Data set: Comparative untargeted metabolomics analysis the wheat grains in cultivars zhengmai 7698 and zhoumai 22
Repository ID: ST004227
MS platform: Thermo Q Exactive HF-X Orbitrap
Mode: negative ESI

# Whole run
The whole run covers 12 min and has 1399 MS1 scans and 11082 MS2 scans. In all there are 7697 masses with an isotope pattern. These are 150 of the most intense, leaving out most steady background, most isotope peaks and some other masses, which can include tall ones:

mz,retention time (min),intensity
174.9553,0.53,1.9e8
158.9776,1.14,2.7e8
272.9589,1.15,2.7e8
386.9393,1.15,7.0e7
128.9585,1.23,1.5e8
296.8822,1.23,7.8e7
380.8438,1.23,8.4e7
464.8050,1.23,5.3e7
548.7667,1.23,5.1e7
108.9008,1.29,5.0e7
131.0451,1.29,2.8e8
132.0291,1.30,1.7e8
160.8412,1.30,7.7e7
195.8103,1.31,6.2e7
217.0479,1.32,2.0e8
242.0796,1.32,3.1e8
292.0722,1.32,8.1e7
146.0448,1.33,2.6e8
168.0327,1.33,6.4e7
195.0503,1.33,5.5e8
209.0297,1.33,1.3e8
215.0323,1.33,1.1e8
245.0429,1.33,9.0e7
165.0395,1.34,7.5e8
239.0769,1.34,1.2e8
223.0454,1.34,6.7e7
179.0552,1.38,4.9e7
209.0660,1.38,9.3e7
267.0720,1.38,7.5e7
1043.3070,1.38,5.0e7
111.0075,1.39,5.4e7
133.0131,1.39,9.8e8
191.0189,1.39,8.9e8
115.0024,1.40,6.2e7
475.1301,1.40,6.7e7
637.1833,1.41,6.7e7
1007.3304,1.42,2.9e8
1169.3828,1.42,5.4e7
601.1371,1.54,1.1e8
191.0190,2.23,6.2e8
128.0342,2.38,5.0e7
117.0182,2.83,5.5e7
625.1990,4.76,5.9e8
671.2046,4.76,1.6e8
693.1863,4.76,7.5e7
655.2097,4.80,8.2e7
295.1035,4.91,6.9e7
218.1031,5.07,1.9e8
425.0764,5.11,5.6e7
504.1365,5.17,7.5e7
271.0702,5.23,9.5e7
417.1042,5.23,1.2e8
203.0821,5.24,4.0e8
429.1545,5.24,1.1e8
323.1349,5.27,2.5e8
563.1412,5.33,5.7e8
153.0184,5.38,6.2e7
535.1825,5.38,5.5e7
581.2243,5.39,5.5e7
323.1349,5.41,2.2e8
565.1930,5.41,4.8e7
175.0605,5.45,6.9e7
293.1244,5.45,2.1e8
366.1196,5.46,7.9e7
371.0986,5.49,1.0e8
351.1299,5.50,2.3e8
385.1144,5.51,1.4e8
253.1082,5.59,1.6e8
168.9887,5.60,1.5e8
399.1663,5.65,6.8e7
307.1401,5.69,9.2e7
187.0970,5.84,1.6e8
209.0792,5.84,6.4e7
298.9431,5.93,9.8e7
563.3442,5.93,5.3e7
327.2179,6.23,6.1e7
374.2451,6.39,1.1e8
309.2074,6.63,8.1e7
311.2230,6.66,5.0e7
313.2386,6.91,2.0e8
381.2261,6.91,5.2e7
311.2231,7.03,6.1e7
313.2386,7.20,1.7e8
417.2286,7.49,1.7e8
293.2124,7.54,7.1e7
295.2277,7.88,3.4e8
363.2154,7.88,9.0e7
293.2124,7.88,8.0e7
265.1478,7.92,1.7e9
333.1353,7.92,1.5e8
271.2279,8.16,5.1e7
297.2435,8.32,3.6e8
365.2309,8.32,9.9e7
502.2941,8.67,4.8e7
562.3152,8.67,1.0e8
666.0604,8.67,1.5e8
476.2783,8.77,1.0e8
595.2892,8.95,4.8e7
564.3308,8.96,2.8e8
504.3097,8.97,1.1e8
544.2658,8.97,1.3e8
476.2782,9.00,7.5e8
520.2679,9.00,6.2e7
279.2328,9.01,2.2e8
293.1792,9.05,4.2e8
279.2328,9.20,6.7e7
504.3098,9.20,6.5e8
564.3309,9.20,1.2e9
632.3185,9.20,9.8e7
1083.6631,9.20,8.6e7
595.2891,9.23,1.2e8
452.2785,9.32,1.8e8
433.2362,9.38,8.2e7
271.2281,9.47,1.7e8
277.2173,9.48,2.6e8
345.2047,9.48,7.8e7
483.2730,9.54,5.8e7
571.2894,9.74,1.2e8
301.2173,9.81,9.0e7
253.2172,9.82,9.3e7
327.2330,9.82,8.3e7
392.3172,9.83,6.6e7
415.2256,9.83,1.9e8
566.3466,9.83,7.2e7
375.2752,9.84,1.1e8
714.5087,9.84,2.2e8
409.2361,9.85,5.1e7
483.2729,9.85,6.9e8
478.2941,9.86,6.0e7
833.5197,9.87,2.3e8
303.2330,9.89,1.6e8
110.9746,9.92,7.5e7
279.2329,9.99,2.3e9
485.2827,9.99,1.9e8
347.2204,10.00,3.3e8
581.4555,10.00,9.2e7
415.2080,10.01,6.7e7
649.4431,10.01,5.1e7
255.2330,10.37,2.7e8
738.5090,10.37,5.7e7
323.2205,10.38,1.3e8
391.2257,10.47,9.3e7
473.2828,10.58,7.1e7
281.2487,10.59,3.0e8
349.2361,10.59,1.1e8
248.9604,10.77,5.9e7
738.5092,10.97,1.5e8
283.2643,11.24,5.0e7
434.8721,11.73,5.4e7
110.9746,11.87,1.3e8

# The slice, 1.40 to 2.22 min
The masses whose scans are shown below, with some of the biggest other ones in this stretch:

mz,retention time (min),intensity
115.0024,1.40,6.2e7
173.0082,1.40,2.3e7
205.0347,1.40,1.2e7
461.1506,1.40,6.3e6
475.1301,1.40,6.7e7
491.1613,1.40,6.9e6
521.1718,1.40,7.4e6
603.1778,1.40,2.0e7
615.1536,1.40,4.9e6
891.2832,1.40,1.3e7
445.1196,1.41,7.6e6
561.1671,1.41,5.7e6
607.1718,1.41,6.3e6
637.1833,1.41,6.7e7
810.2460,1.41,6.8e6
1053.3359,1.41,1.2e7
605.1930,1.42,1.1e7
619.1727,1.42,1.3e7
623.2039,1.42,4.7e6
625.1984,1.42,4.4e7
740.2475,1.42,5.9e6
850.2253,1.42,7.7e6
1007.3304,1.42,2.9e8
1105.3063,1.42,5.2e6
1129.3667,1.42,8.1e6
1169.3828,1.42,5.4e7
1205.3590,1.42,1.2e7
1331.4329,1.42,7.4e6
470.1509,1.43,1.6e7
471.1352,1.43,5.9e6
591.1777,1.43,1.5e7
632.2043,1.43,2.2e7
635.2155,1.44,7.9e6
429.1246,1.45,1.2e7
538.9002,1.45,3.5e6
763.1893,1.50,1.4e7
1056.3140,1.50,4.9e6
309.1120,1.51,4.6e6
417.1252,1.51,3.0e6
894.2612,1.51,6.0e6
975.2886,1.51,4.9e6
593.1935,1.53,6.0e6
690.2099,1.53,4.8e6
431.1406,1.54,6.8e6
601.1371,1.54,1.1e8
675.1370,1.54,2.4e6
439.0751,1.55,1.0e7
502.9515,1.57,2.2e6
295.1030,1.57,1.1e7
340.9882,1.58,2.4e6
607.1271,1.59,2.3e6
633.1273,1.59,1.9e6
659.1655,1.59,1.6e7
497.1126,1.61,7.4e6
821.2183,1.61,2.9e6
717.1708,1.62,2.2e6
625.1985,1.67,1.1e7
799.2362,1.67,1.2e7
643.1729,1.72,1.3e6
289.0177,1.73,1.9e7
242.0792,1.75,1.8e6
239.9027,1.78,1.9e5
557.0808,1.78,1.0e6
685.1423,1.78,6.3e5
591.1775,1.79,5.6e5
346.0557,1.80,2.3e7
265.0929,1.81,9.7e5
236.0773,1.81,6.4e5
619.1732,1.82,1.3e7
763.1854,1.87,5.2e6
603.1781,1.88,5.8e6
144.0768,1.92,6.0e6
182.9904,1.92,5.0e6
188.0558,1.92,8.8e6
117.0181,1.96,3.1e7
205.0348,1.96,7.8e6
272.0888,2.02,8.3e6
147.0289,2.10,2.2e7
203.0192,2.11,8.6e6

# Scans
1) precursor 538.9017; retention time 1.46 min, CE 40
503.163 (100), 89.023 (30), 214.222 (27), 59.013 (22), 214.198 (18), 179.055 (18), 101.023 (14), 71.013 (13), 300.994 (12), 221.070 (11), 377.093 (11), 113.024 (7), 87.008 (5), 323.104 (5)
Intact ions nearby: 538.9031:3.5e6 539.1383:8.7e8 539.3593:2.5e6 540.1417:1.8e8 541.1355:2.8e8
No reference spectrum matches. No formula scored well. The spectrum may be mixed.

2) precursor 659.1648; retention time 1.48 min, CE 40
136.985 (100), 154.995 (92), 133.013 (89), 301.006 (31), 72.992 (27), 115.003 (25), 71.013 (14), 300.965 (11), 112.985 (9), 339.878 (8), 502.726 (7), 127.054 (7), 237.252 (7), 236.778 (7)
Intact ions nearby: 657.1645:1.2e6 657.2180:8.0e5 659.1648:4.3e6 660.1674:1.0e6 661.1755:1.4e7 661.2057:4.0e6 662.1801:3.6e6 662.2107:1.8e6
Ion formula probably C22H36NaO21-. Another ion of the same compound would help confirm this.
Peak formulas, by exact mass:
71.013 C3H3O2-
72.992 C2HO3-
112.985 C2H2NaO4-
115.003 C4H3O4-
127.054 C10H7-
133.013 C4H5O5-
136.985 C4H2NaO4-
154.995 C4H4NaO5-

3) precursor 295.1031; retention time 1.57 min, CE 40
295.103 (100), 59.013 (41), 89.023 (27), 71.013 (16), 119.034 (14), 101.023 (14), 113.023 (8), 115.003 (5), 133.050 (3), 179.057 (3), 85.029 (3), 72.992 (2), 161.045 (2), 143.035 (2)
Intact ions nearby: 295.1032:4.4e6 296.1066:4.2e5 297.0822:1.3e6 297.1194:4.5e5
C11H19O9-; most likely C11H20O9 as [M-H]-. No structure assigned.
Peak formulas, by exact mass:
59.013 C2H3O2-
71.013 C3H3O2-
72.992 C2HO3-
85.029 C4H5O2-
89.023 C3H5O3-
101.023 C4H5O3-
113.023 C5H5O3-
115.003 C4H3O4-
119.034 C4H7O4-
133.050 C5H9O4-
161.045 C6H9O5-
295.103 precursor

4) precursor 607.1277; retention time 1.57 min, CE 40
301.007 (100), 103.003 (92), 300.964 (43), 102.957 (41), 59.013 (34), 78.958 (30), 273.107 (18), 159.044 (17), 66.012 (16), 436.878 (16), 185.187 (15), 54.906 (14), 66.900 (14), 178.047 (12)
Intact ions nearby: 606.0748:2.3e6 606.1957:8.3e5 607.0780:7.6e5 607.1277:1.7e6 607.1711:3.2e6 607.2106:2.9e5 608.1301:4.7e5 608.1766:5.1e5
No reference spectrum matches. No formula scored well. The spectrum may be mixed.

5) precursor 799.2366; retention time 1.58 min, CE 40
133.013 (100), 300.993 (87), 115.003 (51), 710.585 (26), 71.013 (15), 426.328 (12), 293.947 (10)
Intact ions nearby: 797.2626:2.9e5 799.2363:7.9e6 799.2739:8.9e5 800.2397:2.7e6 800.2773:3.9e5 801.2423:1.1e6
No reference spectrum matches. No formula scored well.

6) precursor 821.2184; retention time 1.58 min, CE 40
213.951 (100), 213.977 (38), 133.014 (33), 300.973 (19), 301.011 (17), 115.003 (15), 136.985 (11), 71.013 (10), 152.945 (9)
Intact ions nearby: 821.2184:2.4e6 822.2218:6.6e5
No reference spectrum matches. No formula scored well.

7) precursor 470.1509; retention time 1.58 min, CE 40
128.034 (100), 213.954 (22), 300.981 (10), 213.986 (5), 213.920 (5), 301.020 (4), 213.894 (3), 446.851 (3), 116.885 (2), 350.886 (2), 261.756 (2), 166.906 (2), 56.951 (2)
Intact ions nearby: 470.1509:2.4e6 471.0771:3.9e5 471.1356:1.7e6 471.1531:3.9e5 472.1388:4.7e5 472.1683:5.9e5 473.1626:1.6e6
Ion formula probably C17H28NO14-.
Peak formulas, by exact mass:
128.034 C5H6NO3-

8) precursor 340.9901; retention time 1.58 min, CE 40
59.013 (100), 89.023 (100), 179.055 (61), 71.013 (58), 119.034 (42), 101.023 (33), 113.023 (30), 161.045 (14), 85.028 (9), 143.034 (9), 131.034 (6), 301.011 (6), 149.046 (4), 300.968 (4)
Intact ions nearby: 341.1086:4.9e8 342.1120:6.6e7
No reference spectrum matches. No formula scored well. The spectrum may be mixed.

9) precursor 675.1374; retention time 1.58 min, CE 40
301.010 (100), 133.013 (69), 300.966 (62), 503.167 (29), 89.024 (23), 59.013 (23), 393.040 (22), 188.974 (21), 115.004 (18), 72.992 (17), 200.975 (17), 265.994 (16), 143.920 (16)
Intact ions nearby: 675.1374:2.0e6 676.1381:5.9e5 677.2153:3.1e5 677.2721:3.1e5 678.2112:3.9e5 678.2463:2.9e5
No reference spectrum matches. No formula scored well.

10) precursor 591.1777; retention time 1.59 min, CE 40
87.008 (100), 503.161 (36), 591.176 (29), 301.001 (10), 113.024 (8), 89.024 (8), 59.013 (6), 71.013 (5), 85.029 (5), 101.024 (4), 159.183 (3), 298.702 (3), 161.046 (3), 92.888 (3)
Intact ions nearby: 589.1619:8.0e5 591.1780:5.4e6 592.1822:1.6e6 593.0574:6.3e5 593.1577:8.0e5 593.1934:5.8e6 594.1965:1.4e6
Ion formula probably C21H35O19-.
Peak formulas, by exact mass:
59.013 C2H3O2-
71.013 C3H3O2-
85.029 C4H5O2-
87.008 C3H3O3-
89.024 C3H5O3-
113.024 C5H5O3-
591.176 precursor

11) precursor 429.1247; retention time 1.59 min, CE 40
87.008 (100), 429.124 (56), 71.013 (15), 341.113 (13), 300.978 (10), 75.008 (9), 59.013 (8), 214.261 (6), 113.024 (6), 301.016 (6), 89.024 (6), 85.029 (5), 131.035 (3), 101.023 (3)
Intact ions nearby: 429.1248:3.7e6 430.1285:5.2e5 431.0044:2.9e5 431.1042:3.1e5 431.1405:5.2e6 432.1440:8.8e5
Ion formula C15H25O14-; adduct and structure open.
Peak formulas, by exact mass:
59.013 C2H3O2-
71.013 C3H3O2-
75.008 C2H3O3-
85.029 C4H5O2-
87.008 C3H3O3-
89.024 C3H5O3-
113.024 C5H5O3-
429.124 precursor

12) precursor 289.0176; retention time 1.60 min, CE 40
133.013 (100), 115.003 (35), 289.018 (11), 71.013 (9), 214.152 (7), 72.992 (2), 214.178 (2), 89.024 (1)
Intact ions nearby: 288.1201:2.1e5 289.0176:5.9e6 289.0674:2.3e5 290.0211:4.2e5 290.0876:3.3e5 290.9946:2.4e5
Ion formula probably C10H9O10-.
Structure candidates for C10H10O10 [M-H]-, most likely first:
O=CCC1(O)CC(=O)OC(C(=O)O)CC(=O)OOC1=O: 0.10
1,4,7,10,13-pentaoxacyclopentadecane-2,5,8,11,14-pentone, O=C1COC(=O)COC(=O)COC(=O)COC(=O)CO1: 0.04
something else: 0.86
Peak formulas, by exact mass:
71.013 C3H3O2-
115.003 C4H3O4-
133.013 C4H5O5-
289.018 precursor

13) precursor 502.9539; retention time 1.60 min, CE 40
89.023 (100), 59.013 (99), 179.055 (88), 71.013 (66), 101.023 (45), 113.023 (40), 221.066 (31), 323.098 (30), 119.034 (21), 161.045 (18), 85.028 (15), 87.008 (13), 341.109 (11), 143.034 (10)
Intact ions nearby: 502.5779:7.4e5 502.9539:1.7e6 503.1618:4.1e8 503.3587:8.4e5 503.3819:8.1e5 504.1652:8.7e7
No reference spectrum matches. No formula scored well. The spectrum may be mixed.

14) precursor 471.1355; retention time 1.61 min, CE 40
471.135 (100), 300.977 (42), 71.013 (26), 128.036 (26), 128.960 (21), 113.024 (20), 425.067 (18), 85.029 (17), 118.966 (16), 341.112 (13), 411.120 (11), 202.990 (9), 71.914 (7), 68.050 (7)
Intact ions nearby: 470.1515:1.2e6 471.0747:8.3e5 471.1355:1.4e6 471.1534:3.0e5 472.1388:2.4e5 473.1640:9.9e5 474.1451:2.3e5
Ion formula probably C17H27O15-. A better scan would help confirm this.

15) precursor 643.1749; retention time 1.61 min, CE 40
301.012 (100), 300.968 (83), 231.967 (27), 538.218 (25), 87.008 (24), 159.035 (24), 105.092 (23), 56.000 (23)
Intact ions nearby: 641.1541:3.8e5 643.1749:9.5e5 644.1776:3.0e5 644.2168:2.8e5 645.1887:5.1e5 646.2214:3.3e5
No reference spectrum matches. No formula scored well.

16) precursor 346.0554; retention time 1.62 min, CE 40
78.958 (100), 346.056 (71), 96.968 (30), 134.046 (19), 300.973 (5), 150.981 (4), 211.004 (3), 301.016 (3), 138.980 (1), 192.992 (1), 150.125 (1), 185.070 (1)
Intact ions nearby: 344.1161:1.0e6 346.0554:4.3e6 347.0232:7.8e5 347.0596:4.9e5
[M-H]- of C10H14N5O7P, probably adenosine 5'-monophosphate, Nc1ncnc2c1ncn2C1OC(COP(=O)(O)O)C(O)C1O.
Structure candidates for C10H14N5O7P [M-H]-, most likely first:
adenosine 5'-monophosphate, Nc1ncnc2c1ncn2C1OC(COP(=O)(O)O)C(O)C1O: 0.86
something else: 0.14
Peak formulas, by exact mass:
78.958 O3P- metaphosphate
96.968 H2O4P- dihydrogen phosphate
346.056 precursor

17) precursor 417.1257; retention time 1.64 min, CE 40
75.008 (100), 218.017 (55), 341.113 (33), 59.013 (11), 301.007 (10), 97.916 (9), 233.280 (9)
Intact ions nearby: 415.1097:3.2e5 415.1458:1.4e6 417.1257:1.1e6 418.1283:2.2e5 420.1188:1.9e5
Ion formula probably C14H25O14-. A better scan would help confirm this.
Peak formulas, by exact mass:
59.013 C2H3O2-
75.008 C2H3O3-

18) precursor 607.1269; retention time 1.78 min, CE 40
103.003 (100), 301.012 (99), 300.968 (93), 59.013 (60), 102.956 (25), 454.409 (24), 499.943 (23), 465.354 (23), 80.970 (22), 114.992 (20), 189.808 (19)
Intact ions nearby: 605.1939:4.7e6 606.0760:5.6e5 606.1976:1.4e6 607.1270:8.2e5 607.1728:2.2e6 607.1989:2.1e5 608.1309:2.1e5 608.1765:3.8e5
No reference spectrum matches. No formula scored well. The spectrum may be mixed.

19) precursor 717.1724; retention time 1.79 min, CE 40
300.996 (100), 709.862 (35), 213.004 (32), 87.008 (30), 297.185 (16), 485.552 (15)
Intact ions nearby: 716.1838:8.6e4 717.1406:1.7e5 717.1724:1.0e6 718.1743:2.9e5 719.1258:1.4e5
Ion formula probably C24H36F3O21-. Another ion of the same compound would help confirm this.

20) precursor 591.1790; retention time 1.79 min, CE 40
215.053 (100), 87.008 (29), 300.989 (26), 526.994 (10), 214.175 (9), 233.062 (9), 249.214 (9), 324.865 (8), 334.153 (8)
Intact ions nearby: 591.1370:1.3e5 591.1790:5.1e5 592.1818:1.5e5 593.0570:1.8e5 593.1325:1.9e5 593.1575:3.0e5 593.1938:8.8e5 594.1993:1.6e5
Ion formula probably C21H35O19-. A better scan would help confirm this. Some main peaks are unassigned, so the spectrum may be mixed.

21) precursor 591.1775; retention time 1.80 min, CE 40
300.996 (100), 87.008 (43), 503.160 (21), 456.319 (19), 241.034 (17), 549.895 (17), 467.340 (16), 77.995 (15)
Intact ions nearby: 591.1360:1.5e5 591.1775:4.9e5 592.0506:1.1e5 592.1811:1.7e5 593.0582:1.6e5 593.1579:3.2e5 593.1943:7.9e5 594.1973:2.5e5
Ion formula probably C21H35O19-. A better scan would help confirm this. Some main peaks are unassigned, so the spectrum may be mixed.

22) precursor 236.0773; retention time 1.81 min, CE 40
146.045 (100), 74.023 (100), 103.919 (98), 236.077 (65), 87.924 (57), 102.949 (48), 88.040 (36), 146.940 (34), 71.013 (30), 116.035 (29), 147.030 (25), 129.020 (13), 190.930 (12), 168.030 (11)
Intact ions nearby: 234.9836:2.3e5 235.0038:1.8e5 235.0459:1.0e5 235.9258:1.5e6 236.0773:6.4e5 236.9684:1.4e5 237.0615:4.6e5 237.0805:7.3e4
Ion formula C8H14NO7-; adduct and structure open. A better scan would help confirm this. The spectrum may be mixed.
Peak formulas, by exact mass:
71.013 C3H3O2-
74.023 C2H4NO2-
88.040 C3H6NO2-
116.035 C4H6NO3-
146.045 C5H8NO4- loss of C3H6O3
147.030 C5H7O5- loss of C3H7NO2
168.030 C7H6NO4-
236.077 precursor

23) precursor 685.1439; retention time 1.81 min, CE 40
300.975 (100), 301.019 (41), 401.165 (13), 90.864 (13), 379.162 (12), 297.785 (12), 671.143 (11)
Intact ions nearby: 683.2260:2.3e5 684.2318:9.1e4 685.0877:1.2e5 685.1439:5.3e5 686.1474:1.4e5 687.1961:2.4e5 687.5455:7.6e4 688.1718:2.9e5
Ion formula probably C32H29O17-. A better scan would help confirm this. Some main peaks are unassigned, so the spectrum may be mixed.

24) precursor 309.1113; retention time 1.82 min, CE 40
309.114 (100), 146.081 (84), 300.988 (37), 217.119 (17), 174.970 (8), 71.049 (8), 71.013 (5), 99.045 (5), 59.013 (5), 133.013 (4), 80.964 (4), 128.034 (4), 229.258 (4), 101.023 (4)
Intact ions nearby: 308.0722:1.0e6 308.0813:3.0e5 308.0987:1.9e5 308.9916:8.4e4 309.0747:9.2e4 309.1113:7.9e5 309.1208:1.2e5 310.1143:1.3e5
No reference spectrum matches. No formula scored well.

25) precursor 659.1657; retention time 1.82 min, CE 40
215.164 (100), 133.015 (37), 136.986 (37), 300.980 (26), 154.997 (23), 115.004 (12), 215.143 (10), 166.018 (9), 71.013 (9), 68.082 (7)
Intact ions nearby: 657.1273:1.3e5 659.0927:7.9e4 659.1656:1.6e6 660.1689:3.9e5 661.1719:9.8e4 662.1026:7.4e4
Ion formula probably C22H36NaO21-. Another ion of the same compound would help confirm this.
Peak formulas, by exact mass:
71.013 C3H3O2-
115.004 C4H3O4-
215.143 C15H19O-
215.164 C12H23O3-
300.980 C8H6NaO11-

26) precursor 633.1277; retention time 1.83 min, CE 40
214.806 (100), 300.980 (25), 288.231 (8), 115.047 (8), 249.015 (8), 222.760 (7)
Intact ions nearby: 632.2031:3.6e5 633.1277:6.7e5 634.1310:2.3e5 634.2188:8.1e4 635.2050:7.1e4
Reads as inorganic or metal-containing ion.

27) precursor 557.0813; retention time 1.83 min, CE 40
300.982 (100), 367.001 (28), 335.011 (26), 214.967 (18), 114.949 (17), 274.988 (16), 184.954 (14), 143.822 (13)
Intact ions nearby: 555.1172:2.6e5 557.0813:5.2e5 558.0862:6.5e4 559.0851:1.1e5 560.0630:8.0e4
Reads as inorganic or metal-containing ion.

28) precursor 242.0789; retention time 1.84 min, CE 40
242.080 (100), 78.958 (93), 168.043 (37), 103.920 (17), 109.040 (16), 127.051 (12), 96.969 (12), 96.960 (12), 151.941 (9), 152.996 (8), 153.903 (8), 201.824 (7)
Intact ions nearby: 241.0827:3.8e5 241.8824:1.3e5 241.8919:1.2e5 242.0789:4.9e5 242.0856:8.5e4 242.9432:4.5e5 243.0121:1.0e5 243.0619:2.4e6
Ion formula C7H17NO6P-; adduct and structure open. A better scan would help confirm this.
Peak formulas, by exact mass:
78.958 O3P-
96.969 H2O4P-
168.043 C4H11NO4P- loss of C3H6O2
242.080 precursor

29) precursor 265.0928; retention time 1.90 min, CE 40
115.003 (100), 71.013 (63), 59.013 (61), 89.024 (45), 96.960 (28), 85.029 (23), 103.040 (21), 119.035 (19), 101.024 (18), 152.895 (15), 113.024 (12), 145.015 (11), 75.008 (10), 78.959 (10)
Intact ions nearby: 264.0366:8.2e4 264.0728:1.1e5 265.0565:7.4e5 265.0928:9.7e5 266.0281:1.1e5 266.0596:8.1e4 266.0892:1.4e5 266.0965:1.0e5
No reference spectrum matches. No formula scored well. Losses from the precursor: C6H10O4 to 119.035, C6H10O5 to 103.040, C6H12O6 to 85.029.

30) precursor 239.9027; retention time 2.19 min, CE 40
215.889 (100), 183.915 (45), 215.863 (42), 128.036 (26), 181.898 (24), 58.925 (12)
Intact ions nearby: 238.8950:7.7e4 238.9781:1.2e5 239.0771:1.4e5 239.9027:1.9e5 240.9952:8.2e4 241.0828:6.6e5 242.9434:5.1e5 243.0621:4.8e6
Reads as inorganic or metal-containing ion.

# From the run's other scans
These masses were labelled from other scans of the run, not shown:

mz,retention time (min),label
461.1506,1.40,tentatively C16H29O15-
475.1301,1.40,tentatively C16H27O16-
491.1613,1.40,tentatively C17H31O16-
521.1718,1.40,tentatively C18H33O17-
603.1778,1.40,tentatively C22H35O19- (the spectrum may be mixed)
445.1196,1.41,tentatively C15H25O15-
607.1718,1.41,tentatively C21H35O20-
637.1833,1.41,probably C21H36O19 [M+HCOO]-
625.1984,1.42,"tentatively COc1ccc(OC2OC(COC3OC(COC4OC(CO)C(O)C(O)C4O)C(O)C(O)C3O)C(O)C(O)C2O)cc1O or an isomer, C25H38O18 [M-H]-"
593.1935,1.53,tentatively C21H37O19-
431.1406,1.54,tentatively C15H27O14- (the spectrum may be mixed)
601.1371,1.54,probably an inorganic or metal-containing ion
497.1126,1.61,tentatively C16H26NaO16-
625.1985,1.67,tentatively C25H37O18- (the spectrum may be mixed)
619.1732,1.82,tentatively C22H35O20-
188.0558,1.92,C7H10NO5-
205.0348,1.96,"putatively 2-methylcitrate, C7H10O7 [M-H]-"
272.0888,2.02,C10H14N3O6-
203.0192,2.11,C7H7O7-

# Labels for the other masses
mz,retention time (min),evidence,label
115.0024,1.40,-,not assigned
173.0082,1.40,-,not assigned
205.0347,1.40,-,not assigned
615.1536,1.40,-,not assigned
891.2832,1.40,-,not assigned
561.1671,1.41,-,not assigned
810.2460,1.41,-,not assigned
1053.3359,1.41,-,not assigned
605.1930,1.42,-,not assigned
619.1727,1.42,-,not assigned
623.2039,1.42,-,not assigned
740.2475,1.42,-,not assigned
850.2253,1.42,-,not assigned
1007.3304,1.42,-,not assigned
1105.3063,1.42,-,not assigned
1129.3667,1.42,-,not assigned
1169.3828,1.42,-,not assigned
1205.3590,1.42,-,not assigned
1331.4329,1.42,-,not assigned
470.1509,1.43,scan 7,tentatively C17H28NO14-
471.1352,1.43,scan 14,tentatively C17H27O15-
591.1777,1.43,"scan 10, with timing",probably [M-H]- of the molecule that gives 637.1833 (C21H36O19)
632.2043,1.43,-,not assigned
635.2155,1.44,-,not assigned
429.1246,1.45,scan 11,C15H25O14-
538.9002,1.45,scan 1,not assigned
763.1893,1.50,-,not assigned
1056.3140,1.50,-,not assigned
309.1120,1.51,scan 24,not assigned
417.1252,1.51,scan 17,tentatively C14H25O14-
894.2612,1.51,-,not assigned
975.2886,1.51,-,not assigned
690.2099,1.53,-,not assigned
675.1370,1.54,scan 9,not assigned
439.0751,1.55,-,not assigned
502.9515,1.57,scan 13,not assigned
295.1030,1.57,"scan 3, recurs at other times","probably C11H20O9 [M-H]- (perhaps background, or a peak's tail)"
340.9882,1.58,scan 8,not assigned
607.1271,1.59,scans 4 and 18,not assigned
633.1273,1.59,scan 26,probably an inorganic or metal-containing ion
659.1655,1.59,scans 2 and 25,tentatively C22H36NaO21-
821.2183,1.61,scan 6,not assigned
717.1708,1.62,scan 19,tentatively C24H36F3O21-
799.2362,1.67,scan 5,not assigned
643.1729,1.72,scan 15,not assigned
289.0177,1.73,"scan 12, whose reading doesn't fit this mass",not assigned
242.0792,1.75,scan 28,probably C7H17NO6P-
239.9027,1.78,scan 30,probably an inorganic or metal-containing ion
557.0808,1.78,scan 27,probably an inorganic or metal-containing ion
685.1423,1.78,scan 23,tentatively C32H29O17- (the spectrum may be mixed)
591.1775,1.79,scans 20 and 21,tentatively C21H35O19- (the spectrum may be mixed)
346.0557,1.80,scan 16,"likely adenosine 5'-monophosphate, C10H14N5O7P [M-H]-"
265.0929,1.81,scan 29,not assigned
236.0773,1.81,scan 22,probably C8H14NO7- (the spectrum may be mixed)
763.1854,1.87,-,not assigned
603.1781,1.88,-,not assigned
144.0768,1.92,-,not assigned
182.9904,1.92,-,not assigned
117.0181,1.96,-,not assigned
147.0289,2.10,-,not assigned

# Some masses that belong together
- At 1.41 min, 2 masses probably come from one molecule, C21H36O19: 637.1833 [M+HCOO]- and 591.1777 [M-H]-.